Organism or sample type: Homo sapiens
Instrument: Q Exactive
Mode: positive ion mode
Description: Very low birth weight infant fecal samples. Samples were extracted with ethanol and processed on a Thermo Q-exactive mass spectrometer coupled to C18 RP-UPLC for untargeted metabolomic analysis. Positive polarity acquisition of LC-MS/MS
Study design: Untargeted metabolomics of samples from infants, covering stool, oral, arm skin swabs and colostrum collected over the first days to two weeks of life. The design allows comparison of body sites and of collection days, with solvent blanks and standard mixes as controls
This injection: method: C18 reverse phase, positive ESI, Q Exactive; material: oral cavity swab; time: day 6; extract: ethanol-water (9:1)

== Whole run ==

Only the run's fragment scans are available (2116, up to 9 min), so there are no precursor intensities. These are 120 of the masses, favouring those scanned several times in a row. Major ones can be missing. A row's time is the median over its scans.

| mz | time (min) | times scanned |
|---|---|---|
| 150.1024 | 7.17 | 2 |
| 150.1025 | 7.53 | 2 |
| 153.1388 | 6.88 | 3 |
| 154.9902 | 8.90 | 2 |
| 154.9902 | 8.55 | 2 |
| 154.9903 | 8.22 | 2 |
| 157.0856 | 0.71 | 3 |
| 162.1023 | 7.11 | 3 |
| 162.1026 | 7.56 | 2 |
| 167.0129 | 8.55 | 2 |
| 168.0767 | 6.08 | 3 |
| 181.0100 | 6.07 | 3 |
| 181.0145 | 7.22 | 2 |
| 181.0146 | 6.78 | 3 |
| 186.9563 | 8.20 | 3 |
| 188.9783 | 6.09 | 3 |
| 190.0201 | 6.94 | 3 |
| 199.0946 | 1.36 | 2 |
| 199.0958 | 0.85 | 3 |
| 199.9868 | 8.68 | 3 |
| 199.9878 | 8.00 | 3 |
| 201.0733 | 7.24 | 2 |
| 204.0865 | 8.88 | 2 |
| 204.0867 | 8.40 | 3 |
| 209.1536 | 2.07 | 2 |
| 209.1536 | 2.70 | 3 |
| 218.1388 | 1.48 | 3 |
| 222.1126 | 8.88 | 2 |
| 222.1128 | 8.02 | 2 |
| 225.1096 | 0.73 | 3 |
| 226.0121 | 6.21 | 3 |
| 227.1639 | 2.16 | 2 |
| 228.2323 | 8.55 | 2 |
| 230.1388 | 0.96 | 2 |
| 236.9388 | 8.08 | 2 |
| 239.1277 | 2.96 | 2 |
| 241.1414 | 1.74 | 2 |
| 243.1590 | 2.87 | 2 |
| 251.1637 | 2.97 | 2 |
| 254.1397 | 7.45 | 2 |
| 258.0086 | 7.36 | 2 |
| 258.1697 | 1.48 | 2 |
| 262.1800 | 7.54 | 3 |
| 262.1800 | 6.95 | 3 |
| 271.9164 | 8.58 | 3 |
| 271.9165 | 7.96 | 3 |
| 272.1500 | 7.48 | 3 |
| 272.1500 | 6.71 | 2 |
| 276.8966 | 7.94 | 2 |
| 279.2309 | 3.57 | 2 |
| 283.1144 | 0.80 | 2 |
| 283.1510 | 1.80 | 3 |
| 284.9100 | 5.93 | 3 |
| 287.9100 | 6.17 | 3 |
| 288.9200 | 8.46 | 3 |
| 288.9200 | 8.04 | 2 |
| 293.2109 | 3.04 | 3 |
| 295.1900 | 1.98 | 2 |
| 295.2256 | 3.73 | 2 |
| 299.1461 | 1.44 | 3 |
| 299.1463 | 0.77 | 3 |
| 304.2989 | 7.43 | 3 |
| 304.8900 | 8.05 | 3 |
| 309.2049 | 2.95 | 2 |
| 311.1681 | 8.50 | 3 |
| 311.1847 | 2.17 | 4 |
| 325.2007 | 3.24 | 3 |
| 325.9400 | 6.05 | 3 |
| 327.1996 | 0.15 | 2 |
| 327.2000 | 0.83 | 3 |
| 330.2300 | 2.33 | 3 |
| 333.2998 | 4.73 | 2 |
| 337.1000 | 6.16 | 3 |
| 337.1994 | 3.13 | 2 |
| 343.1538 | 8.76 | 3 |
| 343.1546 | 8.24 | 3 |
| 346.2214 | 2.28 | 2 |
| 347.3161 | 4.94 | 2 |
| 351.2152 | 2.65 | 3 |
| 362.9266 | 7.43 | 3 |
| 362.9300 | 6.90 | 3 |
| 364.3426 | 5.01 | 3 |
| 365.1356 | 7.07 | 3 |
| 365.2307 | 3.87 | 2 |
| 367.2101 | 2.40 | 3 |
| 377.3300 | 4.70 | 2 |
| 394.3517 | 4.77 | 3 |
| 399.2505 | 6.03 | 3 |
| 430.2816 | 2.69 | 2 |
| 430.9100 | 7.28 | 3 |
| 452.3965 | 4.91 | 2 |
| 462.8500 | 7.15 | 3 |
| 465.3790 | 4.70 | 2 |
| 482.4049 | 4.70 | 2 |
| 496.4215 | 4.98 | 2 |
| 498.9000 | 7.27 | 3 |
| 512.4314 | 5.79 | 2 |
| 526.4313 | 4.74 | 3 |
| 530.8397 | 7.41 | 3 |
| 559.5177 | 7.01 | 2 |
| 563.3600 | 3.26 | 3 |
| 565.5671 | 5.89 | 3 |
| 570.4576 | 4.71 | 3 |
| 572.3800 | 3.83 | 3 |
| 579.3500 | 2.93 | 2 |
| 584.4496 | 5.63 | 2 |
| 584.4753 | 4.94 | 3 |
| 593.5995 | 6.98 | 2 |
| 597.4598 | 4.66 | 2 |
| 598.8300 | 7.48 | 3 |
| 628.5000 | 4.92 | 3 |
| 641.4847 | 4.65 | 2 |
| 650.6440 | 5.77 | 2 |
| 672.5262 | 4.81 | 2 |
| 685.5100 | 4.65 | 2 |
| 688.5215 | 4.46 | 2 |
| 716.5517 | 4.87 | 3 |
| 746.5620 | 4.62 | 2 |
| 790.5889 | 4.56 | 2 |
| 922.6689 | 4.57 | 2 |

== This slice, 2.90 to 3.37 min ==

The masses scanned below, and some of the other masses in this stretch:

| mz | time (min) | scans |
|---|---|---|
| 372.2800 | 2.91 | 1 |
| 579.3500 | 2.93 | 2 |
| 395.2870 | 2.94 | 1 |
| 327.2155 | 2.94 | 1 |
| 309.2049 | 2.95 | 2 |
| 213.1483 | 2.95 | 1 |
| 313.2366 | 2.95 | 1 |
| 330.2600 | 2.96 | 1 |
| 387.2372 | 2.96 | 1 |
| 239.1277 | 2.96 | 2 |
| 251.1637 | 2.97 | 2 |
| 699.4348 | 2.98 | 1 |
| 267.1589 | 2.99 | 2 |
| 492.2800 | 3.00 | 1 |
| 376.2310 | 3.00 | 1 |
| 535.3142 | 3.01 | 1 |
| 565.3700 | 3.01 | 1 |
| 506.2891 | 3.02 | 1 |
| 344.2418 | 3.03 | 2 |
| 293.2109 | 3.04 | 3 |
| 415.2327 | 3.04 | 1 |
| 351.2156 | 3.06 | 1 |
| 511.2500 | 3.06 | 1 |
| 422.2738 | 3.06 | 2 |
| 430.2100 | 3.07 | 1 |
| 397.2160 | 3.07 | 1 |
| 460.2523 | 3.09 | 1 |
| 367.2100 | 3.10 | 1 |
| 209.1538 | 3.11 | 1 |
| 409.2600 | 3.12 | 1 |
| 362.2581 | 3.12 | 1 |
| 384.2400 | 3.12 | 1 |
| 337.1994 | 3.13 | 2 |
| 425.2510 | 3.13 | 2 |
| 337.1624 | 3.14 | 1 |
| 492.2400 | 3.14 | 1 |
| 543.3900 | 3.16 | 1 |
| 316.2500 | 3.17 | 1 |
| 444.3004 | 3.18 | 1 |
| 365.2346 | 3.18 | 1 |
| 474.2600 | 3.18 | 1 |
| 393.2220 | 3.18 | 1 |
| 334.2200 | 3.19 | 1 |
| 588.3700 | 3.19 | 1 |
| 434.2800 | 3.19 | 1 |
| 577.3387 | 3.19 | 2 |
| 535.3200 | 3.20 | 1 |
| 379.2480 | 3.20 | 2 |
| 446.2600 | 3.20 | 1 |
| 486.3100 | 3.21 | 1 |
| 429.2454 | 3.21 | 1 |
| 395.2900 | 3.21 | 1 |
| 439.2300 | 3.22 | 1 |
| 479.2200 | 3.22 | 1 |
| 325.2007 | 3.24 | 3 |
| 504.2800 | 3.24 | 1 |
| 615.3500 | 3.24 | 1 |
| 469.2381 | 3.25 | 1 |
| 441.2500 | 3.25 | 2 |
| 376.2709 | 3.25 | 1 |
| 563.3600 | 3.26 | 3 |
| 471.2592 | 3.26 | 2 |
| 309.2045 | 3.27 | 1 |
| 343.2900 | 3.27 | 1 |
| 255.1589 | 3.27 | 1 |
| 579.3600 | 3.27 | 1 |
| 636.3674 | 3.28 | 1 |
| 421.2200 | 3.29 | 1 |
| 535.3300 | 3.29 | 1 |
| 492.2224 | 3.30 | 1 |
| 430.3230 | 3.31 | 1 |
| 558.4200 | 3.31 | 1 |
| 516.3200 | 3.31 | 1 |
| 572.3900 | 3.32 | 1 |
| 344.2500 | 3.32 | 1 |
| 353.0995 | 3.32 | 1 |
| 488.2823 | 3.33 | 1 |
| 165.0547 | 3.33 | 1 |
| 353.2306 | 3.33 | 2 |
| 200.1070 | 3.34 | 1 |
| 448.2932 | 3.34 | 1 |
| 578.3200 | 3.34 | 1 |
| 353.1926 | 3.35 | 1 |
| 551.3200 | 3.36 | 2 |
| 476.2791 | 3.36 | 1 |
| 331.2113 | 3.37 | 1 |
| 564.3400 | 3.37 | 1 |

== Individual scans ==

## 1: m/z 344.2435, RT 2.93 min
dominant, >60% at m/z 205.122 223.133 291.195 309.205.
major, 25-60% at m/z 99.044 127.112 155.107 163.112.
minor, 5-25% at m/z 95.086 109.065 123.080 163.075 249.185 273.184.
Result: Ion C18H34NO5+, likely [M+NH4]+ of C18H30O5; structure open.
Fragment ions:
- 95.086: C7H11+
- 99.044: C5H7O2+
- 109.065: C7H9O+
- 127.112: C8H15O+
- 155.107: C9H15O2+
- 163.075: C10H11O2+
- 163.112: C11H15O+
- 249.185: C16H25O2+
- 273.184: C18H25O2+
- 291.195: C18H27O3+ loss of 2 H2O + NH3
- 309.205: C18H29O4+ loss of H2O + NH3

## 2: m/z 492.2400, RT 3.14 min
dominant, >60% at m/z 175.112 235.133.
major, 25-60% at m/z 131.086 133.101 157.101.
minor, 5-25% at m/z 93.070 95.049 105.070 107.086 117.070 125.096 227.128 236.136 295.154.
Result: Ion C22H38NO11+, likely [M+NH4]+ of C22H34O11; structure open.
Fragment ions:
- 93.070: C7H9+
- 95.049: C6H7O+
- 105.070: C8H9+
- 107.086: C8H11+
- 117.070: C9H9+
- 125.096: C8H13O+
- 131.086: C10H11+
- 133.101: C10H13+
- 157.101: C12H13+
- 175.112: C12H15O+
- 227.128: C12H19O4+
- 235.133: C14H19O3+
- 295.154: C16H23O5+

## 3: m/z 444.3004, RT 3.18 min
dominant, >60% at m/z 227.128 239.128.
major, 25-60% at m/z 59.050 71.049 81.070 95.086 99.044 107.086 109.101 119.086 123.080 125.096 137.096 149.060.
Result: Small ions: 119.086 C9H11+, 109.101 C8H13+, 107.086 C8H11+, 95.086 C7H11+, 81.070 C6H9+, 71.049 C4H7O+, 59.050 C3H7O+.

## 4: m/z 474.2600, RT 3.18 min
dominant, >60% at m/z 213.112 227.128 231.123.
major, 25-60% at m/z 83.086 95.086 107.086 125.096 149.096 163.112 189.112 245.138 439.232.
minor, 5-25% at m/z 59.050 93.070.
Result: Ion formula probably C21H42NNaO7P+. This spectrum alone may not be enough to confirm it.
Fragment ions:
- 59.050: C3H7O+
- 83.086: C6H11+
- 93.070: C7H9+
- 95.086: C7H11+
- 107.086: C8H11+
- 125.096: C8H13O+
- 149.096: C10H13O+
- 163.112: C11H15O+
- 189.112: C9H17O4+
- 213.112: C11H17O4+
- 227.128: C12H19O4+

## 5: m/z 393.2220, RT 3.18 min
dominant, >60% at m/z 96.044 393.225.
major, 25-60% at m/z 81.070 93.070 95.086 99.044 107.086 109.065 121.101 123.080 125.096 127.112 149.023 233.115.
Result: Ion formula probably C20H34NaO6+. A better scan would help confirm this.
Fragment ions:
- 81.070: C6H9+
- 93.070: C7H9+
- 95.086: C7H11+
- 99.044: C5H7O2+
- 107.086: C8H11+
- 109.065: C7H9O+
- 121.101: C9H13+
- 125.096: C8H13O+
- 127.112: C8H15O+
- 149.023: C8H5O3+
- 233.115: C12H18NaO3+
- 393.225: C20H34NaO6+ precursor

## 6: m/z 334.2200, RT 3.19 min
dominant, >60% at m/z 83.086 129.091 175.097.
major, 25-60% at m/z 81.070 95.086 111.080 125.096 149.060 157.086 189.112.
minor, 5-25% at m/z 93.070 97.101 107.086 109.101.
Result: Ion C16H32NO6+, likely [M+NH4]+ of C16H28O6; structure open.
Fragment ions:
- 81.070: C6H9+
- 83.086: C6H11+
- 93.070: C7H9+
- 95.086: C7H11+
- 97.101: C7H13+
- 107.086: C8H11+
- 109.101: C8H13+
- 111.080: C7H11O+
- 125.096: C8H13O+
- 129.091: C7H13O2+
- 149.060: C9H9O2+
- 157.086: C8H13O3+
- 175.097: C8H15O4+
- 189.112: C9H17O4+

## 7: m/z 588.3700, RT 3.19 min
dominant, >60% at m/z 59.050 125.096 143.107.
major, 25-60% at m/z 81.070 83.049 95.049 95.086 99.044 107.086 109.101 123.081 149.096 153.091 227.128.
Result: Ion C30H54NO10+, likely [M+NH4]+ of C30H50O10; structure open.
Fragment ions:
- 59.050: C3H7O+
- 81.070: C6H9+
- 83.049: C5H7O+
- 95.049: C6H7O+
- 95.086: C7H11+
- 99.044: C5H7O2+
- 107.086: C8H11+
- 109.101: C8H13+
- 125.096: C8H13O+
- 143.107: C8H15O2+
- 149.096: C10H13O+
- 153.091: C9H13O2+
- 227.128: C12H19O4+

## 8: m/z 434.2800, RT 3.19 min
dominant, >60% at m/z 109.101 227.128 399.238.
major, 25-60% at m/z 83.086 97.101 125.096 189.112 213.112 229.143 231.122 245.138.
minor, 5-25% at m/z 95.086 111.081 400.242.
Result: Small ions: 109.101 C8H13+, 97.101 C7H13+, 95.086 C7H11+, 83.086 C6H11+.

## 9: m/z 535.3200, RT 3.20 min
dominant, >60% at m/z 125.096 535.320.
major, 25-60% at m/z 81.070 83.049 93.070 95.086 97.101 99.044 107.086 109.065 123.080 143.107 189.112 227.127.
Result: Comes out with scan 7, and the two masses fit one molecule, C30H50O10, as [M+NH4]+ there and [M+H-2H2O]+ here. Without that clue: Ranked ion formulas (unconfirmed): C29H47N2O5S+ 0.25; C30H48O6P+ 0.11. Small ions: 107.086 C8H11+, 97.101 C7H13+, 95.086 C7H11+, 93.070 C7H9+, 83.049 C5H7O+, 81.070 C6H9+.

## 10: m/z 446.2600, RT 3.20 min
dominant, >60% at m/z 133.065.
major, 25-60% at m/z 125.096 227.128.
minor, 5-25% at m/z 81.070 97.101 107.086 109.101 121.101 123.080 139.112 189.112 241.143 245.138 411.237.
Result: Ranked ion formulas (unconfirmed): C18H40NO11+ 0.15. Small ions: 121.101 C9H13+, 109.101 C8H13+, 107.086 C8H11+, 97.101 C7H13+, 81.070 C6H9+.

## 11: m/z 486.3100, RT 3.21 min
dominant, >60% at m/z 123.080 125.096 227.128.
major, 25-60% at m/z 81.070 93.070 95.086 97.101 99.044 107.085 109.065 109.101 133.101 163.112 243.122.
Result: Small ions: 133.101 C10H13+, 109.101 C8H13+, 107.085 C8H11+, 97.101 C7H13+, 95.086 C7H11+, 93.070 C7H9+, 81.070 C6H9+.

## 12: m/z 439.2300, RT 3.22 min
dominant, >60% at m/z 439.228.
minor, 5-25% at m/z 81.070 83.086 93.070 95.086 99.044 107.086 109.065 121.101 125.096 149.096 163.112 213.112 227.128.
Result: Ion C21H36NaO8+, likely [M+Na]+ of C21H36O8; structure open. A better scan would help confirm this.
Fragment ions:
- 81.070: C6H9+
- 83.086: C6H11+
- 93.070: C7H9+
- 95.086: C7H11+
- 99.044: C5H7O2+
- 107.086: C8H11+
- 109.065: C7H9O+
- 121.101: C9H13+
- 125.096: C8H13O+
- 149.096: C10H13O+
- 163.112: C11H15O+
- 213.112: C11H17O4+
- 227.128: C12H19O4+
- 439.228: C21H36NaO8+ precursor

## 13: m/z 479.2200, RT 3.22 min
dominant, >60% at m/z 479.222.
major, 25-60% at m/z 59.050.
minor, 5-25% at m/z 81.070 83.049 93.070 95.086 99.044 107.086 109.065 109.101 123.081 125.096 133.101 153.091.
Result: Ranked ion formulas (unconfirmed): C32H31O4+ 0.20. Small ions: 133.101 C10H13+, 109.101 C8H13+, 107.086 C8H11+, 95.086 C7H11+, 93.070 C7H9+, 81.070 C6H9+, 59.050 C3H7O+.

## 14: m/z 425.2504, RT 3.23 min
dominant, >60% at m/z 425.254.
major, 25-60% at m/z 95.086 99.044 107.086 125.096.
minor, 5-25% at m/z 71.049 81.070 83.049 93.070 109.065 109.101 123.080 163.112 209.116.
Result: Ion C21H38NaO7+, likely [M+Na]+ of C21H38O7; structure open. A better scan would help confirm this.
Fragment ions:
- 71.049: C4H7O+
- 81.070: C6H9+
- 83.049: C5H7O+
- 93.070: C7H9+
- 95.086: C7H11+
- 99.044: C5H7O2+
- 107.086: C8H11+
- 109.065: C7H9O+
- 109.101: C8H13+
- 125.096: C8H13O+
- 163.112: C11H15O+
- 209.116: C10H18NaO3+
- 425.254: C21H38NaO7+ precursor

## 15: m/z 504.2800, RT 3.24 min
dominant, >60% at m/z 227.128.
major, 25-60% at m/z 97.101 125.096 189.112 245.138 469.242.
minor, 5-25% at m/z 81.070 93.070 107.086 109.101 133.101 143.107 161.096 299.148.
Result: Ion C24H42NO10+, likely [M+NH4]+ of C24H38O10; structure open. A better scan would help confirm this.
Fragment ions:
- 81.070: C6H9+
- 93.070: C7H9+
- 97.101: C7H13+
- 107.086: C8H11+
- 109.101: C8H13+
- 125.096: C8H13O+
- 133.101: C10H13+
- 143.107: C8H15O2+
- 161.096: C11H13O+
- 189.112: C9H17O4+
- 227.128: C12H19O4+
- 245.138: C12H21O5+
- 299.148: C15H23O6+
- 469.242: C24H37O9+ loss of H2O + NH3

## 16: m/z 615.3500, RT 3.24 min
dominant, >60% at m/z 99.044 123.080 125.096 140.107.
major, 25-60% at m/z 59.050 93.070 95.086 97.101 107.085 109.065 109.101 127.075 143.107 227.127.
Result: Small ions: 109.101 C8H13+, 107.085 C8H11+, 97.101 C7H13+, 95.086 C7H11+, 93.070 C7H9+, 59.050 C3H7O+.

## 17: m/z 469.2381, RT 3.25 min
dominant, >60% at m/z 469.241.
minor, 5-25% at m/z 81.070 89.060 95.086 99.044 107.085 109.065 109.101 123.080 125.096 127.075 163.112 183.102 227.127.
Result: Ion formula probably C22H38NaO9+.
Fragment ions:
- 81.070: C6H9+
- 89.060: C4H9O2+
- 95.086: C7H11+
- 99.044: C5H7O2+
- 107.085: C8H11+
- 109.065: C7H9O+
- 109.101: C8H13+
- 125.096: C8H13O+
- 127.075: C7H11O2+
- 163.112: C11H15O+
- 183.102: C10H15O3+
- 227.127: C12H19O4+
- 469.241: C22H38NaO9+ precursor

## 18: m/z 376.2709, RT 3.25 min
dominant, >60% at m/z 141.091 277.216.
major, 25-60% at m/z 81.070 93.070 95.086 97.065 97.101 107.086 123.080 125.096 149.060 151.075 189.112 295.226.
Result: Ion C19H38NO6+, likely [M+NH4]+ of C19H34O6; structure open.
Fragment ions:
- 81.070: C6H9+
- 93.070: C7H9+
- 95.086: C7H11+
- 97.065: C6H9O+
- 97.101: C7H13+
- 107.086: C8H11+
- 125.096: C8H13O+
- 141.091: C8H13O2+
- 149.060: C9H9O2+
- 151.075: C9H11O2+
- 189.112: C9H17O4+
- 277.216: C18H29O2+
- 295.226: C18H31O3+

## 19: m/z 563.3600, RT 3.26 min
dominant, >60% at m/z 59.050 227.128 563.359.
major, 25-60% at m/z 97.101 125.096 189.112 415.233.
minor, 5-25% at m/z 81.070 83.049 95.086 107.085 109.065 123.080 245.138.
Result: Ranked ion formulas (unconfirmed): C32H51O8+ 0.22. Small ions: 107.085 C8H11+, 97.101 C7H13+, 95.086 C7H11+, 81.070 C6H9+, 59.050 C3H7O+.

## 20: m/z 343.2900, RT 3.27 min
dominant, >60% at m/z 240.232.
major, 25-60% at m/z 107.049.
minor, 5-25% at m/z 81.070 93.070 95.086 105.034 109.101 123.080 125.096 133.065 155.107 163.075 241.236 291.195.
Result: Small ions: 109.101 C8H13+, 95.086 C7H11+, 93.070 C7H9+, 81.070 C6H9+.

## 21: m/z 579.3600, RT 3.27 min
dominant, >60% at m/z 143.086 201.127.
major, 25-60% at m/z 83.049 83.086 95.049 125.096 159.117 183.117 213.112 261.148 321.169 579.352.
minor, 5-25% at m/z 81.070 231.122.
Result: Small ions: 159.117 C12H15+, 143.086 C11H11+, 83.086 C6H11+, 81.070 C6H9+.

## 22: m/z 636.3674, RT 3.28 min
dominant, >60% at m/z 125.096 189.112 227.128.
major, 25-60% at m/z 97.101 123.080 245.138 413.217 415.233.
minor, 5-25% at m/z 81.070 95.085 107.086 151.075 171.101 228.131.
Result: Ranked ion formulas (unconfirmed): C41H50NO5+ 0.25. Small ions: 107.086 C8H11+, 97.101 C7H13+, 95.085 C7H11+, 81.070 C6H9+.

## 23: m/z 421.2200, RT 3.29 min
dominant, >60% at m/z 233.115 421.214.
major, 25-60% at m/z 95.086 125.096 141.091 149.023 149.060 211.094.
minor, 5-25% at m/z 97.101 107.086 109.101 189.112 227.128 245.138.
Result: Ranked ion formulas (unconfirmed): C21H34NaO7+ 0.18. Small ions: 109.101 C8H13+, 107.086 C8H11+, 97.101 C7H13+, 95.086 C7H11+.

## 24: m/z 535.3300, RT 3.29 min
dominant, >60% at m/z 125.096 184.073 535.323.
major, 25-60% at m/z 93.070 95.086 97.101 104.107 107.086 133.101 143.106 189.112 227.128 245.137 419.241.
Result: Small ions: 133.101 C10H13+, 107.086 C8H11+, 104.107 C5H14NO+, 97.101 C7H13+, 95.086 C7H11+, 93.070 C7H9+. Commonly read as 104.107 (choline), though other structures fit.

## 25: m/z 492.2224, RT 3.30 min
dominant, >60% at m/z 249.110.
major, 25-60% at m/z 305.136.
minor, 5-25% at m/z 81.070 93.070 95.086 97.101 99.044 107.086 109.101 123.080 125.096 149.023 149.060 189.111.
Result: Ion formula probably C25H34NO9+. A better scan would help confirm this.

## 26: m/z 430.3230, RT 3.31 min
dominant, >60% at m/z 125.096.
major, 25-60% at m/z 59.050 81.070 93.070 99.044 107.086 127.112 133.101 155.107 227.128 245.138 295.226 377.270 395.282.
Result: Small ions: 133.101 C10H13+, 107.086 C8H11+, 93.070 C7H9+, 81.070 C6H9+, 59.050 C3H7O+.

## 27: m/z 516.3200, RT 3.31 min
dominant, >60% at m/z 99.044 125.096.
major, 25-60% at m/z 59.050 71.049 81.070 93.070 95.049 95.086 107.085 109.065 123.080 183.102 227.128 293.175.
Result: Ion formula probably C26H46NO9+.
Fragment ions:
- 59.050: C3H7O+
- 71.049: C4H7O+
- 81.070: C6H9+
- 93.070: C7H9+
- 95.049: C6H7O+
- 95.086: C7H11+
- 99.044: C5H7O2+
- 107.085: C8H11+
- 109.065: C7H9O+
- 125.096: C8H13O+
- 183.102: C10H15O3+
- 227.128: C12H19O4+
- 293.175: C17H25O4+
Chance of each structure for C26H42O9 [M+NH4]+:
- Pseudomonic acid D, CC(=CC(=O)OCCCCC=CCCC(=O)O)CC1OCC(CC2OC2C(C)C(C)O)C(O)C1O: 43%
- something else: 57%

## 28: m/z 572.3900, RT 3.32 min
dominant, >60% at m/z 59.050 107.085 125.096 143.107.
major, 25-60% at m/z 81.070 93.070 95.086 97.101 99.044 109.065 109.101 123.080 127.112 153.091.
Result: Ranked ion formulas (unconfirmed): C29H54N3O8+ 0.21. Small ions: 109.101 C8H13+, 107.085 C8H11+, 97.101 C7H13+, 95.086 C7H11+, 93.070 C7H9+, 81.070 C6H9+, 59.050 C3H7O+.

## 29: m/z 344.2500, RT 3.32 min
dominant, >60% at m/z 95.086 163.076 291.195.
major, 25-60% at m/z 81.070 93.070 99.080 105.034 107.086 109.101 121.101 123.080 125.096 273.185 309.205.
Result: Small ions: 121.101 C9H13+, 109.101 C8H13+, 107.086 C8H11+, 95.086 C7H11+, 93.070 C7H9+, 81.070 C6H9+.

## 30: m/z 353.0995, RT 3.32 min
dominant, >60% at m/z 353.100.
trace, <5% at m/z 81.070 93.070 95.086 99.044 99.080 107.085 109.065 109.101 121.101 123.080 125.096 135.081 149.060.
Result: Ion C18H18NaO6+, likely [M+Na]+ of C18H18O6; structure open. A better scan would help confirm this.
Fragment ions:
- 81.070: C6H9+
- 93.070: C7H9+
- 95.086: C7H11+
- 99.044: C5H7O2+
- 99.080: C6H11O+
- 107.085: C8H11+
- 109.065: C7H9O+
- 109.101: C8H13+
- 121.101: C9H13+
- 125.096: C8H13O+
- 135.081: C9H11O+
- 149.060: C9H9O2+
- 353.100: C18H18NaO6+ precursor

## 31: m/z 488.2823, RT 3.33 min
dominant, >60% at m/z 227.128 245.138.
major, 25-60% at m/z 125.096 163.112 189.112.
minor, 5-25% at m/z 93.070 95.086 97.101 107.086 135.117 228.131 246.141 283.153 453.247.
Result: Ranked ion formulas (unconfirmed): C24H42NO9+ 0.10. Losses from the precursor: H2O + NH3 to 453.247. Small ions: 135.117 C10H15+, 107.086 C8H11+, 97.101 C7H13+, 95.086 C7H11+, 93.070 C7H9+.

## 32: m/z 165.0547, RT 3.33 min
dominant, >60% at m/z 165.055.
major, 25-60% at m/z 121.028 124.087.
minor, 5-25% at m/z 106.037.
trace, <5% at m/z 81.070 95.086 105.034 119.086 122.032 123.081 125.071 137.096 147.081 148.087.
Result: Ion formula probably C9H9O3+.
Fragment ions:
- 81.070: C6H9+ loss of C3O3
- 105.034: C7H5O+ loss of C2H4O2
- 121.028: C7H5O2+ loss of C2H4O
- 165.055: C9H9O3+ precursor

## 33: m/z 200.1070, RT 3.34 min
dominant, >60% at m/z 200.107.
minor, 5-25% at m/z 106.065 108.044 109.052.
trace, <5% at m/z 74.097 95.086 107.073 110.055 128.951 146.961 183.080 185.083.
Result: Ion C13H14NO+, likely [M+H]+ of C13H13NO; structure open. Class: Benzene and substituted derivatives.
Fragment ions:
- 106.065: C7H8N+ loss of C6H6O
- 107.073: C7H9N+•
- 108.044: C6H6NO+ loss of C7H8
- 109.052: C6H7NO+•
- 183.080: C13H11O+ loss of NH3
- 200.107: C13H14NO+ precursor
Chance of each structure for C13H13NO [M+H]+:
- p-(p-Toluidino)phenol, Cc1ccc(Nc2ccc(O)cc2)cc1: 16%
- 4-(2-methylanilino)phenol, Cc1ccccc1Nc1ccc(O)cc1: 3%
- something else: 81%

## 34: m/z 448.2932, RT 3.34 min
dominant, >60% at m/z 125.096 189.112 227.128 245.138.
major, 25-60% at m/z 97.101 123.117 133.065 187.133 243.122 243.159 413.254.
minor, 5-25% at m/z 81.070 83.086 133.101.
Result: Ion formula probably C22H42NO8+. A better scan would help confirm this.
Fragment ions:
- 81.070: C6H9+
- 83.086: C6H11+
- 97.101: C7H13+
- 123.117: C9H15+
- 125.096: C8H13O+
- 133.065: C9H9O+
- 133.101: C10H13+
- 187.133: C10H19O3+
- 189.112: C9H17O4+
- 227.128: C12H19O4+
- 243.122: C12H19O5+
- 243.159: C13H23O4+
- 245.138: C12H21O5+
- 413.254: C22H37O7+ loss of H2O + NH3

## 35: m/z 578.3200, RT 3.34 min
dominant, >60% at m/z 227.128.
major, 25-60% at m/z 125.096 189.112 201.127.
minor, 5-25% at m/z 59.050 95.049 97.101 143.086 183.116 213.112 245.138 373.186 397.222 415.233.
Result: Ion formula probably C27H48NO12+.
Fragment ions:
- 59.050: C3H7O+
- 95.049: C6H7O+
- 97.101: C7H13+
- 125.096: C8H13O+
- 143.086: C11H11+
- 183.116: C14H15+
- 189.112: C9H17O4+
- 201.127: C14H17O+
- 213.112: C11H17O4+
- 227.128: C12H19O4+
- 245.138: C12H21O5+
- 373.186: C18H29O8+
- 397.222: C21H33O7+
- 415.233: C21H35O8+

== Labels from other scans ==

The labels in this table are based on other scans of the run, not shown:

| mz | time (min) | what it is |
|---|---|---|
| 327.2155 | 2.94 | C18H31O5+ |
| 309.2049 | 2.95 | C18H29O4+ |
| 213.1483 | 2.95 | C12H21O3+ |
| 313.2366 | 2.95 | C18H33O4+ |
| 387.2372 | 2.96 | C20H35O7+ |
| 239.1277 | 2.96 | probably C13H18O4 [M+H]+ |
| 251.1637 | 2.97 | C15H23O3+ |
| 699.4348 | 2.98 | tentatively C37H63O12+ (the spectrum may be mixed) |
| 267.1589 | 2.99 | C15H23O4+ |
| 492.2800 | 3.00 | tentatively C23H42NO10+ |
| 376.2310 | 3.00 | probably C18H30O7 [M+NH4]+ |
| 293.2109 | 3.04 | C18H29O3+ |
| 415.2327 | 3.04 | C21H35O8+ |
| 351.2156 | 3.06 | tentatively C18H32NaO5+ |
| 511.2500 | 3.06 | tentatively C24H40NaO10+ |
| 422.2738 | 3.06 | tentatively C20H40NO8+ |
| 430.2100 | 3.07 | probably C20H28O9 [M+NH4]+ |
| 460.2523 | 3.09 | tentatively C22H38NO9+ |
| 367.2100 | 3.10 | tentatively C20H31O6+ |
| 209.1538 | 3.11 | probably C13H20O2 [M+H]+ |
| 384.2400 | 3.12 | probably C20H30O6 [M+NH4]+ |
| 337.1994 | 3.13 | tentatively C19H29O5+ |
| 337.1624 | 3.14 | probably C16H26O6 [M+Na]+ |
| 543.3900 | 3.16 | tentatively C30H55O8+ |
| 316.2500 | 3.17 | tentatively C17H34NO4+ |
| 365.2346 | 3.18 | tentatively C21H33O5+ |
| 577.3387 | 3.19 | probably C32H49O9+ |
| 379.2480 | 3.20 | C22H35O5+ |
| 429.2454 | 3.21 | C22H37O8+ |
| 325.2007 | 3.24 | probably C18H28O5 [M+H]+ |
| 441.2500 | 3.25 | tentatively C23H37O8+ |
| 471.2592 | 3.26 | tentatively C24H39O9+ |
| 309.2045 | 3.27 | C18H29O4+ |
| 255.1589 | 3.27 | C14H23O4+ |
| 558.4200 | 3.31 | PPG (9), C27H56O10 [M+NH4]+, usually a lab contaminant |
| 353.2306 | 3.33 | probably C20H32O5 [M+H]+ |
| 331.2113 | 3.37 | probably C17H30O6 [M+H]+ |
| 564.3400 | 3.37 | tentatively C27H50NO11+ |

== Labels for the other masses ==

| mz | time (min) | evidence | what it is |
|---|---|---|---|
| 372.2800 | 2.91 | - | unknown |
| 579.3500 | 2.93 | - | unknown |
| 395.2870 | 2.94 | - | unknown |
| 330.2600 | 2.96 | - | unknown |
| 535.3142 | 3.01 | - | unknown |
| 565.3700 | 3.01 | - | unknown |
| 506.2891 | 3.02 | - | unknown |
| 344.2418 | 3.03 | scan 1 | probably C18H30O5 [M+NH4]+ |
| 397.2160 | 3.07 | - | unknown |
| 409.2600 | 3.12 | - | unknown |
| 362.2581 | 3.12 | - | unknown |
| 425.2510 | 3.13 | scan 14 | probably C21H38O7 [M+Na]+ |
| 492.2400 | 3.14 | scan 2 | probably C22H34O11 [M+NH4]+ |
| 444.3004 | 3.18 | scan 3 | unknown |
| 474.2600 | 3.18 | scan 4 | tentatively C21H42NNaO7P+ |
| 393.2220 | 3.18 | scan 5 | tentatively C20H34NaO6+ |
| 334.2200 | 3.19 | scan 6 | probably C16H28O6 [M+NH4]+ |
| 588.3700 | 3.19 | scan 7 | probably C30H50O10 [M+NH4]+ |
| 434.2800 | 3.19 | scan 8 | unknown |
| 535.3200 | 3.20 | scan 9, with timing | probably [M+H-2H2O]+ of the molecule that gives 588.3700 (C30H50O10) |
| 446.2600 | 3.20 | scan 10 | unknown |
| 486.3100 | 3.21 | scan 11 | unknown |
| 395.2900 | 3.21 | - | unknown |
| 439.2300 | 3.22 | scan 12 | probably C21H36O8 [M+Na]+ |
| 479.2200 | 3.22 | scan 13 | unknown |
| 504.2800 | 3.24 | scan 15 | probably C24H38O10 [M+NH4]+ |
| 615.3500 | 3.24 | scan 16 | unknown |
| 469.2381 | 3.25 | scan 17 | tentatively C22H38NaO9+ |
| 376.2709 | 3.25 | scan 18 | probably C19H34O6 [M+NH4]+ |
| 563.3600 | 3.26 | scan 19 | unknown |
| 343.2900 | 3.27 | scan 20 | unknown |
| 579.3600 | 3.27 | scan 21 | unknown |
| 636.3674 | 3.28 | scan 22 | unknown |
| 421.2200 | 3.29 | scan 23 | unknown |
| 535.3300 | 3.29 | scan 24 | unknown |
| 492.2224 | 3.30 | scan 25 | tentatively C25H34NO9+ |
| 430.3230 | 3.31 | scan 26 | unknown |
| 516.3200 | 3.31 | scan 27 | tentatively C26H46NO9+ |
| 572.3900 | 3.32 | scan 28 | unknown |
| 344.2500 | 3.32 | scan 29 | unknown |
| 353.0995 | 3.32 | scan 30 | probably C18H18O6 [M+Na]+ |
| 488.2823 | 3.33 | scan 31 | unknown |
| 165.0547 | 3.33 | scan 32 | tentatively C9H9O3+ |
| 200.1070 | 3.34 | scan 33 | probably C13H13NO [M+H]+ |
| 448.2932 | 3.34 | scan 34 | tentatively C22H42NO8+ |
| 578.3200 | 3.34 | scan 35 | tentatively C27H48NO12+ |
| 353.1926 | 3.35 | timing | probably [M+Na]+ of the molecule that gives 331.2113 (C17H30O6) |
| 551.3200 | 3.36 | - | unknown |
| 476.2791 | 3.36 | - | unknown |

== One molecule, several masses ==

- At 3.19 min, 2 masses probably come from one molecule, C30H50O10: 588.3700 [M+NH4]+ and 535.3200 [M+H-2H2O]+.
- At 3.37 min, 2 masses probably come from one molecule, C17H30O6: 331.2113 [M+H]+ and 353.1926 [M+Na]+.